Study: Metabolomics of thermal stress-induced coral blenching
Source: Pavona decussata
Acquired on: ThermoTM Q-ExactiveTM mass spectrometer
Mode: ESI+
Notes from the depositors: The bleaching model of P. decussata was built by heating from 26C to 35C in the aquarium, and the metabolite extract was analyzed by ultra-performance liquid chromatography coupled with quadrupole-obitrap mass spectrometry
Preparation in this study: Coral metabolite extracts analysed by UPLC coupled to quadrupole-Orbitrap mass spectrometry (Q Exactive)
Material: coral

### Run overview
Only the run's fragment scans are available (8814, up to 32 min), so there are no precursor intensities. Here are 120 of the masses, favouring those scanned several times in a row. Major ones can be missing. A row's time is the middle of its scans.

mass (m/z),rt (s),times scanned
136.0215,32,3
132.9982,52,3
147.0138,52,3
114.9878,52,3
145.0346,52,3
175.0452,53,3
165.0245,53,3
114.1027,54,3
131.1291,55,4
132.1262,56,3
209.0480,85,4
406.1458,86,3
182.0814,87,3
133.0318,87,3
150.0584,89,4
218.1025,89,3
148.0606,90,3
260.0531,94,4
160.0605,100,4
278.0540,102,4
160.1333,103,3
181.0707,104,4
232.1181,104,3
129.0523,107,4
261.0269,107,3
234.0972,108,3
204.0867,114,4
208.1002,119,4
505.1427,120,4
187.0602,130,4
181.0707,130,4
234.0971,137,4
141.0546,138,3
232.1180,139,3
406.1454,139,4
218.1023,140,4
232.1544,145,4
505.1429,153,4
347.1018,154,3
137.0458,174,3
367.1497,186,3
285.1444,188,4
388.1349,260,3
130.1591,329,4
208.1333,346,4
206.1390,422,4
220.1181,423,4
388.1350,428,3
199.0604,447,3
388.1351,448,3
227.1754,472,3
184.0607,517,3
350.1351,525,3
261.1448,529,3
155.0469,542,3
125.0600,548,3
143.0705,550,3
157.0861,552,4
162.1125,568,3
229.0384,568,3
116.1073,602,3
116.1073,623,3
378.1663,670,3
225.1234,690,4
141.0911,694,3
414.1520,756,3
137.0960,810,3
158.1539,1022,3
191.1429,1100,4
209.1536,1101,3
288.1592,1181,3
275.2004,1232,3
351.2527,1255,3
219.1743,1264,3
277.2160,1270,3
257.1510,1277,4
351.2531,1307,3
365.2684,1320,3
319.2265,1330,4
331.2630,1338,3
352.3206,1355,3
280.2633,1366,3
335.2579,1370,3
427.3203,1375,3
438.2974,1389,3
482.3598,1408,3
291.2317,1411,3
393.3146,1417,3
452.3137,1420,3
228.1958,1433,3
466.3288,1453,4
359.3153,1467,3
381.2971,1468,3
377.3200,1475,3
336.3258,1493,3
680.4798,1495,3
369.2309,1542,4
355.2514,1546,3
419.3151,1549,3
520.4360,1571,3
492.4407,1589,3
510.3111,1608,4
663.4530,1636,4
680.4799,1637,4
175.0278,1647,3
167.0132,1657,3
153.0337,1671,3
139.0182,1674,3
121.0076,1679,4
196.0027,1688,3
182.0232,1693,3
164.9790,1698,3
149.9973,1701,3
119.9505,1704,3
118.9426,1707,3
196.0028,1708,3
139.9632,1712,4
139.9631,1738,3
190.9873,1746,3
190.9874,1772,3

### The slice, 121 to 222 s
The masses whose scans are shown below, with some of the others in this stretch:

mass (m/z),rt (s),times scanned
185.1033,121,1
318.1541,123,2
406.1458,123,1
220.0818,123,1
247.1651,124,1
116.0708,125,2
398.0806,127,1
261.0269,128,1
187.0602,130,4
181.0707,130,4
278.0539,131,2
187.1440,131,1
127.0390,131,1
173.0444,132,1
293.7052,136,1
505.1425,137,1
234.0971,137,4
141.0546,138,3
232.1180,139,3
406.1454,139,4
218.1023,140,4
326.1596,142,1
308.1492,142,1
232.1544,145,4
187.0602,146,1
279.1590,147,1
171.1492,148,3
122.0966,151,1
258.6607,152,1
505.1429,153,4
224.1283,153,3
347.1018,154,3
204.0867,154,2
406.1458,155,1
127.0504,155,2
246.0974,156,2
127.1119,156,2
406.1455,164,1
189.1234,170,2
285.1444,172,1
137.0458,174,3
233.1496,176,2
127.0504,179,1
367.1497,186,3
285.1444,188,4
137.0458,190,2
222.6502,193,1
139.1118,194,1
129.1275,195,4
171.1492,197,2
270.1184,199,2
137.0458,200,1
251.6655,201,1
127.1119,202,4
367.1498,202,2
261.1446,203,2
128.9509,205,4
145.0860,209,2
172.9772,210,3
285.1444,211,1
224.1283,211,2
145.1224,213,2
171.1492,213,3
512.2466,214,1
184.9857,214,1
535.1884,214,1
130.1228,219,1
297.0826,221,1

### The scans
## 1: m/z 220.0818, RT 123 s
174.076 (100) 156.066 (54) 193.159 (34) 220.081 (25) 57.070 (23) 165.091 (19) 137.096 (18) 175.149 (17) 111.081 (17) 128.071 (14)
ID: Ion C8H14NO6+, likely [M+H]+ of C8H13NO6; structure open. Estimated probability 0.99. Likely class: Carboxylic acids and derivatives.
Annotated peaks: m/z 57.070 C4H9+ | m/z 111.081 C7H11O+ | m/z 128.071 C6H10NO2+ (C2H4O4 lost) | m/z 156.066 C7H10NO3+ (CH2O2 + H2O lost) | m/z 174.076 C7H12NO4+ (CH2O2 lost) | m/z 220.081 C8H14NO6+ (precursor)

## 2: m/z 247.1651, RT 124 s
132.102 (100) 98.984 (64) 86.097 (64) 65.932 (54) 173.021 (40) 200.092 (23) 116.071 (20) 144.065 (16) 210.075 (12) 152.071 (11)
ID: Ion formula C11H23N2O4+; adduct and structure open. Estimated probability 0.99. Likely class: Carboxylic acids and derivatives.
Annotated peaks: m/z 86.097 C5H12N+ | m/z 116.071 C5H10NO2+ | m/z 132.102 C6H14NO2+ | m/z 144.065 C6H10NO3+ | m/z 152.071 C8H10NO2+

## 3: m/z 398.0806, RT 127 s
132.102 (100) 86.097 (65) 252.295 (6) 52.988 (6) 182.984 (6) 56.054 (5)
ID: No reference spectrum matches. Formula: undetermined. Small ions: 132.102 C6H14NO2+, 86.097 C5H12N+.

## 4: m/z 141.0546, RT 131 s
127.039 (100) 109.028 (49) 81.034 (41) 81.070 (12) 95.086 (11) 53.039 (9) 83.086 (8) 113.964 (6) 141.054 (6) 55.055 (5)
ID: Ion formula C7H9O3+; adduct and structure open. Estimated probability 1.00.
Structure candidates for C7H8O3 [M+H]+, most likely first: COCc1ccc(C=O)o1, p=0.03 | methyl 2-oxabicyclo[3.1.0]hex-3-ene-4-carboxylate, COC(=O)C1=COC2CC12, p=0.03 | methyl 2-methyl-3-oxocyclobutene-1-carboxylate, COC(=O)C1=C(C)C(=O)C1, p=0.03 | methyl 5-oxocyclopentene-1-carboxylate, COC(=O)C1=CCCC1=O, p=0.03 | something else, p=0.88
Annotated peaks: m/z 53.039 C4H5+ (C3H4O3 lost) | m/z 55.055 C4H7+ (C3H2O3 lost) | m/z 81.034 C5H5O+ (C2H4O2 lost) | m/z 109.028 C6H5O2+ (CH4O lost) | m/z 127.039 C6H7O3+ (CH2 lost) | m/z 141.054 C7H9O3+ (precursor)

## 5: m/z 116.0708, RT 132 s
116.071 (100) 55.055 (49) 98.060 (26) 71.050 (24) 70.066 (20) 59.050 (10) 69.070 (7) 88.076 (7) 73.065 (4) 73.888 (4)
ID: Ion formula C5H10NO2+; adduct and structure open. Estimated probability 1.00.
Annotated peaks: m/z 55.055 C4H7+ (CH3NO2 lost) | m/z 59.050 C3H7O+ (C2H3NO lost) | m/z 70.066 C4H8N+ (CH2O2 lost) | m/z 71.050 C4H7O+ (CH3NO lost) | m/z 73.065 C4H9O+ (HNCO lost) | m/z 88.076 C4H10NO+ (CO lost) | m/z 98.060 C5H8NO+ (H2O lost) | m/z 116.071 C5H10NO2+ (precursor)

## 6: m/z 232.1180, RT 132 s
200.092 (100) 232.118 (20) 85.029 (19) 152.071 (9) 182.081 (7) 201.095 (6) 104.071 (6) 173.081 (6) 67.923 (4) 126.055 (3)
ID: Ion formula C10H18NO5+; adduct and structure open. Estimated probability 0.98.
Annotated peaks: m/z 85.029 C4H5O2+ | m/z 104.071 C4H10NO2+ | m/z 152.071 C8H10NO2+ | m/z 173.081 C8H13O4+ (C2H5NO lost) | m/z 182.081 C9H12NO3+ | m/z 200.092 C9H14NO4+ (CH4O lost) | m/z 232.118 C10H18NO5+ (precursor)

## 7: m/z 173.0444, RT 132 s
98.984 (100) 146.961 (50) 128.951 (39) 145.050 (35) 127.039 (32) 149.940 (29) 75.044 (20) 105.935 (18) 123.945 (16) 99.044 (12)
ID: Ion formula probably C7H9O5+. The call may need more than this one scan. Some main peaks are unassigned, so the spectrum may be mixed.

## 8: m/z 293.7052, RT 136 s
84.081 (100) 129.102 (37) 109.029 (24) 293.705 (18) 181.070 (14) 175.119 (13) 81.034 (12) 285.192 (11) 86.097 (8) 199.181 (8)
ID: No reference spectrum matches. Formula: undetermined. Small ions: 86.097 C5H12N+, 84.081 C5H10N+, 81.034 C5H5O+.

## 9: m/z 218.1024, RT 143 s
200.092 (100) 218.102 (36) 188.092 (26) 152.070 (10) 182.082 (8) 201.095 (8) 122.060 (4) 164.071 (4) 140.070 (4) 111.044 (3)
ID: Ion C9H16NO5+, likely [M+H]+ of C9H15NO5; structure open. Estimated probability 0.72.
Structure candidates for C9H15NO5 [M+H]+, most likely first: COC1=C(NCO)CC(O)(CO)CC1=O (in silico), p=0.20 | O=C1CCC2(CO)C(O)C(O)C(O)CN12, p=0.05 | something else, p=0.75
Annotated peaks: m/z 152.070 C8H10NO2+ | m/z 182.082 C9H12NO3+ (2 H2O lost) | m/z 188.092 C8H14NO4+ (CH2O lost) | m/z 200.092 C9H14NO4+ (H2O lost) | m/z 218.102 C9H16NO5+ (precursor)

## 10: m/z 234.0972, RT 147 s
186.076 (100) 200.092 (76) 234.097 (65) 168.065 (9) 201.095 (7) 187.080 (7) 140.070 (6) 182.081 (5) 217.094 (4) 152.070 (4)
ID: Ion C9H16NO6+, likely [M+H]+ of C9H15NO6; structure open. Estimated probability 0.76.
Annotated peaks: m/z 140.070 C7H10NO2+ (C2H6O4 lost) | m/z 168.065 C8H10NO3+ | m/z 186.076 C8H12NO4+ (CH4O2 lost) | m/z 234.097 C9H16NO6+ (precursor)

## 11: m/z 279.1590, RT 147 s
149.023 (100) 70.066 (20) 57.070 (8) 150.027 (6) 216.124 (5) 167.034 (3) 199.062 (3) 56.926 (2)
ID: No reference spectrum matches. Formula: undetermined. Small ions: 70.066 C4H8N+, 57.070 C4H9+.

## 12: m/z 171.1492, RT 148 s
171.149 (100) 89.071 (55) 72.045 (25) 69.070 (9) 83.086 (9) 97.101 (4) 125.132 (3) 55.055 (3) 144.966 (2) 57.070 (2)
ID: [M+H]+ of C9H18N2O; best candidate, uncertain: 3-Cyclohexyl-1,1-dimethylurea, CN(C)C(=O)NC1CCCCC1. Estimated probability 0.61.
Structure candidates for C9H18N2O [M+H]+, most likely first: 3-Cyclohexyl-1,1-dimethylurea, CN(C)C(=O)NC1CCCCC1, p=0.61 | something else, p=0.39
Annotated peaks: m/z 55.055 C4H7+ | m/z 69.070 C5H9+ | m/z 72.045 C3H6NO+ (C6H13N lost) | m/z 83.086 C6H11+ (C3H8N2O lost) | m/z 89.071 C3H9N2O+ (C6H10 lost) | m/z 97.101 C7H13+ (C2H6N2O lost) | m/z 171.149 C9H19N2O+ (precursor)

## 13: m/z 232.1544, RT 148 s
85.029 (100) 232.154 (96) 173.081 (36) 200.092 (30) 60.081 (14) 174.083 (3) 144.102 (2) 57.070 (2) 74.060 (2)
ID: Lipid CAR 4:0 (C11H21NO4, [M+H]+), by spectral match. (acylcarnitine).
Annotated peaks: m/z 60.081 C3H10N+ | m/z 85.029 C4H5O2+ | m/z 144.102 C7H14NO2+ (C4H8O2 lost) | m/z 173.081 C8H13O4+ (C3H9N lost) | m/z 232.154 C11H22NO4+ (precursor)

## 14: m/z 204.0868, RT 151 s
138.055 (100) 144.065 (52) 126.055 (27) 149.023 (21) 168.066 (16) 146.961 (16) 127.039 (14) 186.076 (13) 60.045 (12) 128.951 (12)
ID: [M+H-H2O]+ of C8H15NO6; probably N-acetylglucosamine, CC(=O)NC1C(O)OC(CO)C(O)C1O or a near isomer. Estimated probability 0.74. Likely class: Organooxygen compounds.
Structure candidates for C8H15NO6 [M+H-H2O]+, most likely first: N-acetylglucosamine, CC(=O)NC1C(O)OC(CO)C(O)C1O, p=0.43 | N-Acetyl-D-Mannosamine, CC(=O)NC(C=O)C(O)C(O)C(O)CO, p=0.05 | something else, p=0.52
Annotated peaks: m/z 60.045 C2H6NO+ | m/z 126.055 C6H8NO2+ (C2H6O3 lost) | m/z 127.039 C6H7O3+ (C2H7NO2 lost) | m/z 138.055 C7H8NO2+ | m/z 144.065 C6H10NO3+ (C2H4O2 lost) | m/z 168.066 C8H10NO3+ (2 H2O lost) | m/z 186.076 C8H12NO4+ (H2O lost)

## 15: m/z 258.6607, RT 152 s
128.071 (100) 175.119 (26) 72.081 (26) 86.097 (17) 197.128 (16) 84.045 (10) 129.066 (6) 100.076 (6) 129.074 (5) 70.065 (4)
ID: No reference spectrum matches. Formula: undetermined.

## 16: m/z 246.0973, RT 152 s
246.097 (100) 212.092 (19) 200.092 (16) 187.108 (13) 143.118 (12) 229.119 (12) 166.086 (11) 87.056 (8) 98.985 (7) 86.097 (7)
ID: Ion formula probably C10H16NO6+.

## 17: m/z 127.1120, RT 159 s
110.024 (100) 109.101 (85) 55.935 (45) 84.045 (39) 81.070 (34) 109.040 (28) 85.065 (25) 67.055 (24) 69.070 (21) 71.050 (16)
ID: Ion C8H15O+, likely [M+H]+ of C8H14O; structure open.

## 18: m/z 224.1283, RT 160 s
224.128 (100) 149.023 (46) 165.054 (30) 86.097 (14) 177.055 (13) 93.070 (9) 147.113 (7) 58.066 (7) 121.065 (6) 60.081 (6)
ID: Ion formula probably C12H18NO3+. The call may need more than this one scan. Estimated probability 0.84.
Annotated peaks: m/z 58.066 C3H8N+ | m/z 60.081 C3H10N+ | m/z 86.097 C5H12N+ | m/z 93.070 C7H9+ | m/z 121.065 C8H9O+ | m/z 165.054 C9H9O3+ (C3H9N lost) | m/z 224.128 C12H18NO3+ (precursor)

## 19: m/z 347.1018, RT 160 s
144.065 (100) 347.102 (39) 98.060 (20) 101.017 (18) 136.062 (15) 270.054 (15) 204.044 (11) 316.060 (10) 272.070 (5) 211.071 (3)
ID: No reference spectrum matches. Formula candidates: C12H19N4O6S+ 0.43. Losses from the precursor: CH5N to 316.060. Small ions: 144.065 C6H10NO3+, 136.062 C5H6N5+, 98.060 C5H8NO+.

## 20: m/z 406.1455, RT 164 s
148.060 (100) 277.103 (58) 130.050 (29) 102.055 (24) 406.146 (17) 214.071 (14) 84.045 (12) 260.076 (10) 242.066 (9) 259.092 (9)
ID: [M+H]+ of C15H23N3O10; best candidate, uncertain: H-gamma-Glu-gamma-Glu-Glu-OH, NC(CCC(=O)NC(CCC(=O)NC(CCC(=O)O)C(=O)O)C(=O)O)C(=O)O. Estimated probability 0.55. Likely class: Carboxylic acids and derivatives.
Structure candidates for C15H23N3O10 [M+H]+, most likely first: H-gamma-Glu-gamma-Glu-Glu-OH, NC(CCC(=O)NC(CCC(=O)NC(CCC(=O)O)C(=O)O)C(=O)O)C(=O)O, p=0.55 | H-Glu-Glu-Glu-OH, NC(CCC(=O)O)C(=O)NC(CCC(=O)O)C(=O)NC(CCC(=O)O)C(=O)O, p=0.06 | NC(CCC(=O)NC(CCC(=O)O)C(=O)NC(CCC(=O)O)C(=O)O)C(=O)O, p=0.05 | NC(CCC(=O)O)C(=O)NC(CCC(=O)NC(CCC(=O)O)C(=O)O)C(=O)O, p=0.03 | something else, p=0.31
Annotated peaks: m/z 84.045 C4H6NO+ | m/z 102.055 C4H8NO2+ | m/z 130.050 C5H8NO3+ | m/z 148.060 C5H10NO4+ | m/z 214.071 C9H12NO5+ | m/z 242.066 C10H12NO6+ | m/z 260.076 C10H14NO7+ | m/z 277.103 C10H17N2O7+ | m/z 406.146 C15H24N3O10+ (precursor)

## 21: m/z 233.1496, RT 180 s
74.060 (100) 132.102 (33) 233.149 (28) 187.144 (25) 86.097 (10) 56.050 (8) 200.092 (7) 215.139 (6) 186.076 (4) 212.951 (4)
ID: Ion C10H21N2O4+, likely [M+H]+ of C10H20N2O4; structure open. Estimated probability 0.98. Likely class: Carboxylic acids and derivatives.
Annotated peaks: m/z 56.050 C3H6N+ | m/z 74.060 C3H8NO+ | m/z 86.097 C5H12N+ | m/z 132.102 C6H14NO2+ | m/z 187.144 C9H19N2O2+ (CH2O2 lost) | m/z 215.139 C10H19N2O3+ (H2O lost) | m/z 233.149 C10H21N2O4+ (precursor)

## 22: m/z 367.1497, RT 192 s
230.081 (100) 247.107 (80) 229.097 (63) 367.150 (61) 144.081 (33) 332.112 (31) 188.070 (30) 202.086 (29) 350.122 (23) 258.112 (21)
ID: [M+H]+ of C17H22N2O7; probably 1-beta-D-Glucopyranosyl-L-tryptophan, NC(Cc1cn(C2OC(CO)C(O)C(O)C2O)c2ccccc12)C(=O)O or a near isomer. Estimated probability 0.75.
Annotated peaks: m/z 144.081 C10H10N+ | m/z 188.070 C11H10NO2+ | m/z 202.086 C12H12NO2+ | m/z 229.097 C13H13N2O2+ | m/z 230.081 C13H12NO3+ | m/z 247.107 C13H15N2O3+ | m/z 258.112 C15H16NO3+ | m/z 367.150 C17H23N2O7+ (precursor)

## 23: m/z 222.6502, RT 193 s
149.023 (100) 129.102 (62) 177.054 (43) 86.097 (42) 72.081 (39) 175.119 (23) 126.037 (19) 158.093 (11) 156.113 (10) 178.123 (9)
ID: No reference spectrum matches. Formula: undetermined.

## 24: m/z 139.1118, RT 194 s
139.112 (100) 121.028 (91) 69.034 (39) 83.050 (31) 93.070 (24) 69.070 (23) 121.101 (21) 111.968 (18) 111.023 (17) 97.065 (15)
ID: Ion formula C9H15O+; adduct and structure open. Estimated probability 1.00.
Annotated peaks: m/z 69.034 C4H5O+ (C5H10 lost) | m/z 69.070 C5H9+ (C4H6O lost) | m/z 83.050 C5H7O+ (C4H8 lost) | m/z 93.070 C7H9+ (C2H6O lost) | m/z 97.065 C6H9O+ (C3H6 lost) | m/z 121.101 C9H13+ (H2O lost) | m/z 139.112 C9H15O+ (precursor)

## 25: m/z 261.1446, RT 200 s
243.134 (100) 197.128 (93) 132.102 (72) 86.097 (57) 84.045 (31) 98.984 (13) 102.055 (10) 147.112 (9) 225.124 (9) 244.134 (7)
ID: Ion C11H21N2O5+, likely [M+H]+ of C11H20N2O5; structure open. Estimated probability 0.93. Likely class: Carboxylic acids and derivatives.
Structure candidates for C11H20N2O5 [M+H]+, most likely first: Glu-Leu, CC(C)CC(NC(=O)C(N)CCC(=O)O)C(=O)O, p=0.50 | glutamylisoleucine, CCC(C)C(NC(=O)C(N)CCC(=O)O)C(=O)O, p=0.04 | something else, p=0.46
Annotated peaks: m/z 84.045 C4H6NO+ | m/z 86.097 C5H12N+ | m/z 102.055 C4H8NO2+ | m/z 132.102 C6H14NO2+ | m/z 147.112 C6H15N2O2+ | m/z 197.128 C10H17N2O2+ (CH2O2 + H2O lost) | m/z 225.124 C11H17N2O3+ (2 H2O lost) | m/z 243.134 C11H19N2O4+ (H2O lost)

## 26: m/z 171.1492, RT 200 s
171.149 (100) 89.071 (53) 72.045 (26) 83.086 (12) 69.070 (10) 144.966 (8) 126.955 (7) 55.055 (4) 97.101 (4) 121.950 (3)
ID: Ion C9H19N2O+, likely [M+H]+ of C9H18N2O; structure open. Estimated probability 0.90.
Structure candidates for C9H18N2O [M+H]+, most likely first: 3-Cyclohexyl-1,1-dimethylurea, CN(C)C(=O)NC1CCCCC1, p=0.49 | something else, p=0.51
Annotated peaks: m/z 55.055 C4H7+ | m/z 69.070 C5H9+ | m/z 72.045 C3H6NO+ (C6H13N lost) | m/z 83.086 C6H11+ (C3H8N2O lost) | m/z 89.071 C3H9N2O+ (C6H10 lost) | m/z 97.101 C7H13+ (C2H6N2O lost) | m/z 171.149 C9H19N2O+ (precursor)

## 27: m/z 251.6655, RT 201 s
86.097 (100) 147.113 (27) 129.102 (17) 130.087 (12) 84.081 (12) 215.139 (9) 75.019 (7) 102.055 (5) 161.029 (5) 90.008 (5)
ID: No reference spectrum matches. Formula: undetermined.

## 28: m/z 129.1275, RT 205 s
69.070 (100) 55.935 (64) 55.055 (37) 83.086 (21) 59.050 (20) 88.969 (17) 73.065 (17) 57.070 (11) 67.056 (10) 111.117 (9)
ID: Ion C8H17O+, likely [M+H]+ of C8H16O; structure open. Estimated probability 0.99.
Structure candidates for C8H16O [M+H]+, most likely first: 1-Octen-3-ol, C=CC(O)CCCCC, p=0.09 | 2,5-dimethylhexanal, CC(C)CCC(C)C=O, p=0.04 | 2-methylheptanal, CCCCCC(C)C=O, p=0.03 | something else, p=0.84
Annotated peaks: m/z 55.055 C4H7+ (C4H10O lost) | m/z 57.070 C4H9+ (C4H8O lost) | m/z 59.050 C3H7O+ (C5H10 lost) | m/z 69.070 C5H9+ (C3H8O lost) | m/z 73.065 C4H9O+ (C4H8 lost) | m/z 83.086 C6H11+ (C2H6O lost) | m/z 111.117 C8H15+ (H2O lost)

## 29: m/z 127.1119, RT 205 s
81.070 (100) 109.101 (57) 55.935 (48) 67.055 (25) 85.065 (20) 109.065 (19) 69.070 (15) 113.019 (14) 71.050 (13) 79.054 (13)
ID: Ion C8H15O+, likely [M+H]+ of C8H14O; structure open. Estimated probability 0.94.
Annotated peaks: m/z 67.055 C5H7+ (C3H8O lost) | m/z 69.070 C5H9+ (C3H6O lost) | m/z 71.050 C4H7O+ (C4H8 lost) | m/z 79.054 C6H7+ | m/z 81.070 C6H9+ (C2H6O lost) | m/z 85.065 C5H9O+ (C3H6 lost) | m/z 109.101 C8H13+ (H2O lost)

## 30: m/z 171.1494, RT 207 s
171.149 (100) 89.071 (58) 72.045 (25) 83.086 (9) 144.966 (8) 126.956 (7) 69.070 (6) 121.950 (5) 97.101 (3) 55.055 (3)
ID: Ion C9H19N2O+, likely [M+H]+ of C9H18N2O; structure open. Estimated probability 0.91.
Structure candidates for C9H18N2O [M+H]+, most likely first: 3-Cyclohexyl-1,1-dimethylurea, CN(C)C(=O)NC1CCCCC1, p=0.49 | something else, p=0.51
Annotated peaks: m/z 55.055 C4H7+ | m/z 69.070 C5H9+ | m/z 72.045 C3H6NO+ (C6H13N lost) | m/z 83.086 C6H11+ (C3H8N2O lost) | m/z 89.071 C3H9N2O+ (C6H10 lost) | m/z 97.101 C7H13+ (C2H6N2O lost) | m/z 171.149 C9H19N2O+ (precursor)

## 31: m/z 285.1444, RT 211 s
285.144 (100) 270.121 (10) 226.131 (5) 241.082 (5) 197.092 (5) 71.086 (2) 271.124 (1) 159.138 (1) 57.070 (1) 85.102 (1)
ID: [M+H]+ of C13H20N2O5: Palythene, CC=CNC1=C(OC)C(=NCC(=O)O)CC(O)(CO)C1. Estimated probability 0.95. Likely class: Carboxylic acids and derivatives.
Structure candidates for C13H20N2O5 [M+H]+, most likely first: Palythene, CC=CNC1=C(OC)C(=NCC(=O)O)CC(O)(CO)C1, p=0.95 | something else, p=0.05
Annotated peaks: m/z 57.070 C4H9+ | m/z 71.086 C5H11+ | m/z 85.102 C6H13+ | m/z 159.138 C9H19O2+ | m/z 197.092 C9H13N2O3+ (C4H8O2 lost) | m/z 226.131 C11H18N2O3+• | m/z 241.082 C10H13N2O5+ (C3H8 lost) | m/z 270.121 C12H18N2O5+• | m/z 285.144 C13H21N2O5+ (precursor)

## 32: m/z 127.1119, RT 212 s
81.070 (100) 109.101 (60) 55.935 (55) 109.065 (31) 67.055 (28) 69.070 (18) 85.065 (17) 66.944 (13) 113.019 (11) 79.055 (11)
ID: Ion C8H15O+, likely [M+H]+ of C8H14O; structure open. Estimated probability 0.93.
Annotated peaks: m/z 67.055 C5H7+ (C3H8O lost) | m/z 69.070 C5H9+ (C3H6O lost) | m/z 79.055 C6H7+ | m/z 81.070 C6H9+ (C2H6O lost) | m/z 85.065 C5H9O+ (C3H6 lost) | m/z 109.101 C8H13+ (H2O lost)

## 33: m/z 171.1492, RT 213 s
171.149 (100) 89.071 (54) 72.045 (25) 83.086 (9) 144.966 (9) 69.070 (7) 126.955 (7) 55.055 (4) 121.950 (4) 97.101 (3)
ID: Ion C9H19N2O+, likely [M+H]+ of C9H18N2O; structure open. Estimated probability 0.91.
Annotated peaks: m/z 55.055 C4H7+ | m/z 69.070 C5H9+ | m/z 72.045 C3H6NO+ (C6H13N lost) | m/z 83.086 C6H11+ (C3H8N2O lost) | m/z 89.071 C3H9N2O+ (C6H10 lost) | m/z 97.101 C7H13+ (C2H6N2O lost) | m/z 171.149 C9H19N2O+ (precursor)

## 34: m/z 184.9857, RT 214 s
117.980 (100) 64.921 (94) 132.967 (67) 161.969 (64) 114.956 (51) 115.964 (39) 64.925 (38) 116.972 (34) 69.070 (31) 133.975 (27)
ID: Reads as inorganic or metal-containing ion. Estimated probability 0.80.

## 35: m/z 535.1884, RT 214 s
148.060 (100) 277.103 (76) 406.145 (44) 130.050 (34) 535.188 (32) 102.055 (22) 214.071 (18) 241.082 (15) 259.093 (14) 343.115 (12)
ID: Ion C20H31N4O13+, likely [M+H]+ of C20H30N4O13; structure open. Estimated probability 0.99. Likely class: Carboxylic acids and derivatives.
Structure candidates for C20H30N4O13 [M+H]+, most likely first: NC(CCC(=O)NC(CCC(=O)NC(CCC(=O)NC(CCC(=O)O)C(=O)O)C(=O)O)C(=O)O)C(=O)O (in silico), p=0.15 | NC(CCC(=O)NC(CCC(=O)NC(CCC(=O)O)C(=O)NC(CCC(=O)O)C(=O)O)C(=O)O)C(=O)O, p=0.14 | NC(CCC(=O)NC(CCC(=O)O)C(=O)NC(CCC(=O)NC(CCC(=O)O)C(=O)O)C(=O)O)C(=O)O, p=0.10 | something else, p=0.61
Annotated peaks: m/z 102.055 C4H8NO2+ | m/z 130.050 C5H8NO3+ | m/z 148.060 C5H10NO4+ | m/z 214.071 C9H12NO5+ | m/z 241.082 C10H13N2O5+ | m/z 259.093 C10H15N2O6+ | m/z 277.103 C10H17N2O7+ | m/z 343.115 C14H19N2O8+ | m/z 406.145 C15H24N3O10+ | m/z 535.188 C20H31N4O13+ (precursor)

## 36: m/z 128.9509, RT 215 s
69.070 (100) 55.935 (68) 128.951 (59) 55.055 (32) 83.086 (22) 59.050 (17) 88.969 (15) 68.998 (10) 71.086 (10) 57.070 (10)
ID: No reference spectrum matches. Formula: undetermined.

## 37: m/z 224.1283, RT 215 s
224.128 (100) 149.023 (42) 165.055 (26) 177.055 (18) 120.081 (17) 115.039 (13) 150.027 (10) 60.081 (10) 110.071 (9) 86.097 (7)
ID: Ion formula probably C12H18NO3+. The call may need more than this one scan.

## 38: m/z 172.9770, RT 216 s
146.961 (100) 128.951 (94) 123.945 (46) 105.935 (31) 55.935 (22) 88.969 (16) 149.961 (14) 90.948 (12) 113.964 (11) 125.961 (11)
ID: Reads as inorganic or metal-containing ion. Estimated probability 0.80.

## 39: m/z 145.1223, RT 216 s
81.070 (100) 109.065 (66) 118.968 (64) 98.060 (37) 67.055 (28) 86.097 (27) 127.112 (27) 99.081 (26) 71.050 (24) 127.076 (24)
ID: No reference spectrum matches. Formula: undetermined. Losses from the precursor: H2O to 127.112, C2H6O to 99.081. Small ions: 127.112 C8H15O+, 99.081 C6H11O+, 86.097 C5H12N+, 71.050 C4H7O+.

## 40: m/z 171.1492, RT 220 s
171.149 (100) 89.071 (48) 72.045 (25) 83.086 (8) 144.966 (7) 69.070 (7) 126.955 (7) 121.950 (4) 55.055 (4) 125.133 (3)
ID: Ion C9H19N2O+, likely [M+H]+ of C9H18N2O; structure open. Estimated probability 0.91.
Structure candidates for C9H18N2O [M+H]+, most likely first: 3-Cyclohexyl-1,1-dimethylurea, CN(C)C(=O)NC1CCCCC1, p=0.49 | something else, p=0.51
Annotated peaks: m/z 55.055 C4H7+ | m/z 69.070 C5H9+ | m/z 72.045 C3H6NO+ (C6H13N lost) | m/z 83.086 C6H11+ (C3H8N2O lost) | m/z 89.071 C3H9N2O+ (C6H10 lost) | m/z 171.149 C9H19N2O+ (precursor)

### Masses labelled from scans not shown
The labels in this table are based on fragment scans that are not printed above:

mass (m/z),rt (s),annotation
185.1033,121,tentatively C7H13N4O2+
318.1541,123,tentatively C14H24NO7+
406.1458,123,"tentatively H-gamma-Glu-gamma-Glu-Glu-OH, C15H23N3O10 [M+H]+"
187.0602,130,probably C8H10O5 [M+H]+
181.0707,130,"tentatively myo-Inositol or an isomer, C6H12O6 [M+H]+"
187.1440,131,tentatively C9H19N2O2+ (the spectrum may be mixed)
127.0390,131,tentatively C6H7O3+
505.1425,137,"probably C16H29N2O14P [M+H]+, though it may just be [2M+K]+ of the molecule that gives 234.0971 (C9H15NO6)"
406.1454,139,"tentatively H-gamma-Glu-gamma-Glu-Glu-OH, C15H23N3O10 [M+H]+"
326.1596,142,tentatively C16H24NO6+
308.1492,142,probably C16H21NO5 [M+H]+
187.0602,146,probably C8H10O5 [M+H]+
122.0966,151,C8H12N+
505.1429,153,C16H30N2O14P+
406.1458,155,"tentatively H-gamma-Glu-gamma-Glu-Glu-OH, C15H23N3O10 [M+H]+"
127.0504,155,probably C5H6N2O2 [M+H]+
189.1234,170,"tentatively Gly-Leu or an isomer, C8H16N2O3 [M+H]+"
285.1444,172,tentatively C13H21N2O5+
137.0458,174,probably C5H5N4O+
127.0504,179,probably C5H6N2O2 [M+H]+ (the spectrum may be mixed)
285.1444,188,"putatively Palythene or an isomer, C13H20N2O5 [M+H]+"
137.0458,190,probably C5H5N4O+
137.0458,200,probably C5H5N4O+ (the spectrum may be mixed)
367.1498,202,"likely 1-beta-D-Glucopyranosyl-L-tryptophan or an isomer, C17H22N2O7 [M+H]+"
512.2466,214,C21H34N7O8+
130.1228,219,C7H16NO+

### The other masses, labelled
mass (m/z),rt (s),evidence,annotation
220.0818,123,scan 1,probably C8H13NO6 [M+H]+
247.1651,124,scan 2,C11H23N2O4+
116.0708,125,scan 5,C5H10NO2+
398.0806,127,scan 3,unknown
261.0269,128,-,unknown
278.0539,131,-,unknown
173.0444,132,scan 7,tentatively C7H9O5+ (the spectrum may be mixed)
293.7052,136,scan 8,unknown
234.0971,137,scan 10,probably C9H15NO6 [M+H]+
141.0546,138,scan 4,C7H9O3+
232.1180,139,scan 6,C10H18NO5+
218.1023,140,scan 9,probably C9H15NO5 [M+H]+
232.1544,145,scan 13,"putatively CAR 4:0, C11H21NO4 [M+H]+"
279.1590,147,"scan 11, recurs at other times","unknown (perhaps background, or a peak's tail)"
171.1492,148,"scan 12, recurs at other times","tentatively 3-Cyclohexyl-1,1-dimethylurea, C9H18N2O [M+H]+ (perhaps background, or a peak's tail)"
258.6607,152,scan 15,unknown
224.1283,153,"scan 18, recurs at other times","tentatively C12H18NO3+ (perhaps background, or a peak's tail)"
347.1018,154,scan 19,unknown
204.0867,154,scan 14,"likely N-acetylglucosamine or an isomer, C8H15NO6 [M+H-H2O]+"
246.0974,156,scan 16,tentatively C10H16NO6+
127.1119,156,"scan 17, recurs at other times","probably C8H14O [M+H]+ (perhaps background, or a peak's tail)"
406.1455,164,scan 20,"tentatively H-gamma-Glu-gamma-Glu-Glu-OH, C15H23N3O10 [M+H]+"
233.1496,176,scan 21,probably C10H20N2O4 [M+H]+
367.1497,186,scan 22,"likely 1-beta-D-Glucopyranosyl-L-tryptophan or an isomer, C17H22N2O7 [M+H]+"
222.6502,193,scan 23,unknown
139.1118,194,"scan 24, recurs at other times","C9H15O+ (perhaps background, or a peak's tail)"
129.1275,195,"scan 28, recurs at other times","probably C8H16O [M+H]+ (perhaps background, or a peak's tail)"
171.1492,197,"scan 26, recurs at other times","probably C9H18N2O [M+H]+ (perhaps background, or a peak's tail)"
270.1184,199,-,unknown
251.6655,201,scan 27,unknown
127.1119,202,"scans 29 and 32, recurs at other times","probably C8H14O [M+H]+ (perhaps background, or a peak's tail)"
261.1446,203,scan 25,probably C11H20N2O5 [M+H]+
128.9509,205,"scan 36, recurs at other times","unknown (perhaps background, or a peak's tail)"
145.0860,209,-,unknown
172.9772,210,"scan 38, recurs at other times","probably an inorganic or metal-containing ion (perhaps background, or a peak's tail)"
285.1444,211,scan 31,"Palythene, C13H20N2O5 [M+H]+"
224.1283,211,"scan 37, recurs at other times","tentatively C12H18NO3+ (perhaps background, or a peak's tail)"
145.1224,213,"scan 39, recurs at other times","unknown (perhaps background, or a peak's tail)"
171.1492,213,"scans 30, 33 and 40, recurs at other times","probably C9H18N2O [M+H]+ (perhaps background, or a peak's tail)"
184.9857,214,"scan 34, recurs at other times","probably an inorganic or metal-containing ion (perhaps background, or a peak's tail)"
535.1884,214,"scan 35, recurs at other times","probably C20H30N4O13 [M+H]+ (perhaps background, or a peak's tail)"
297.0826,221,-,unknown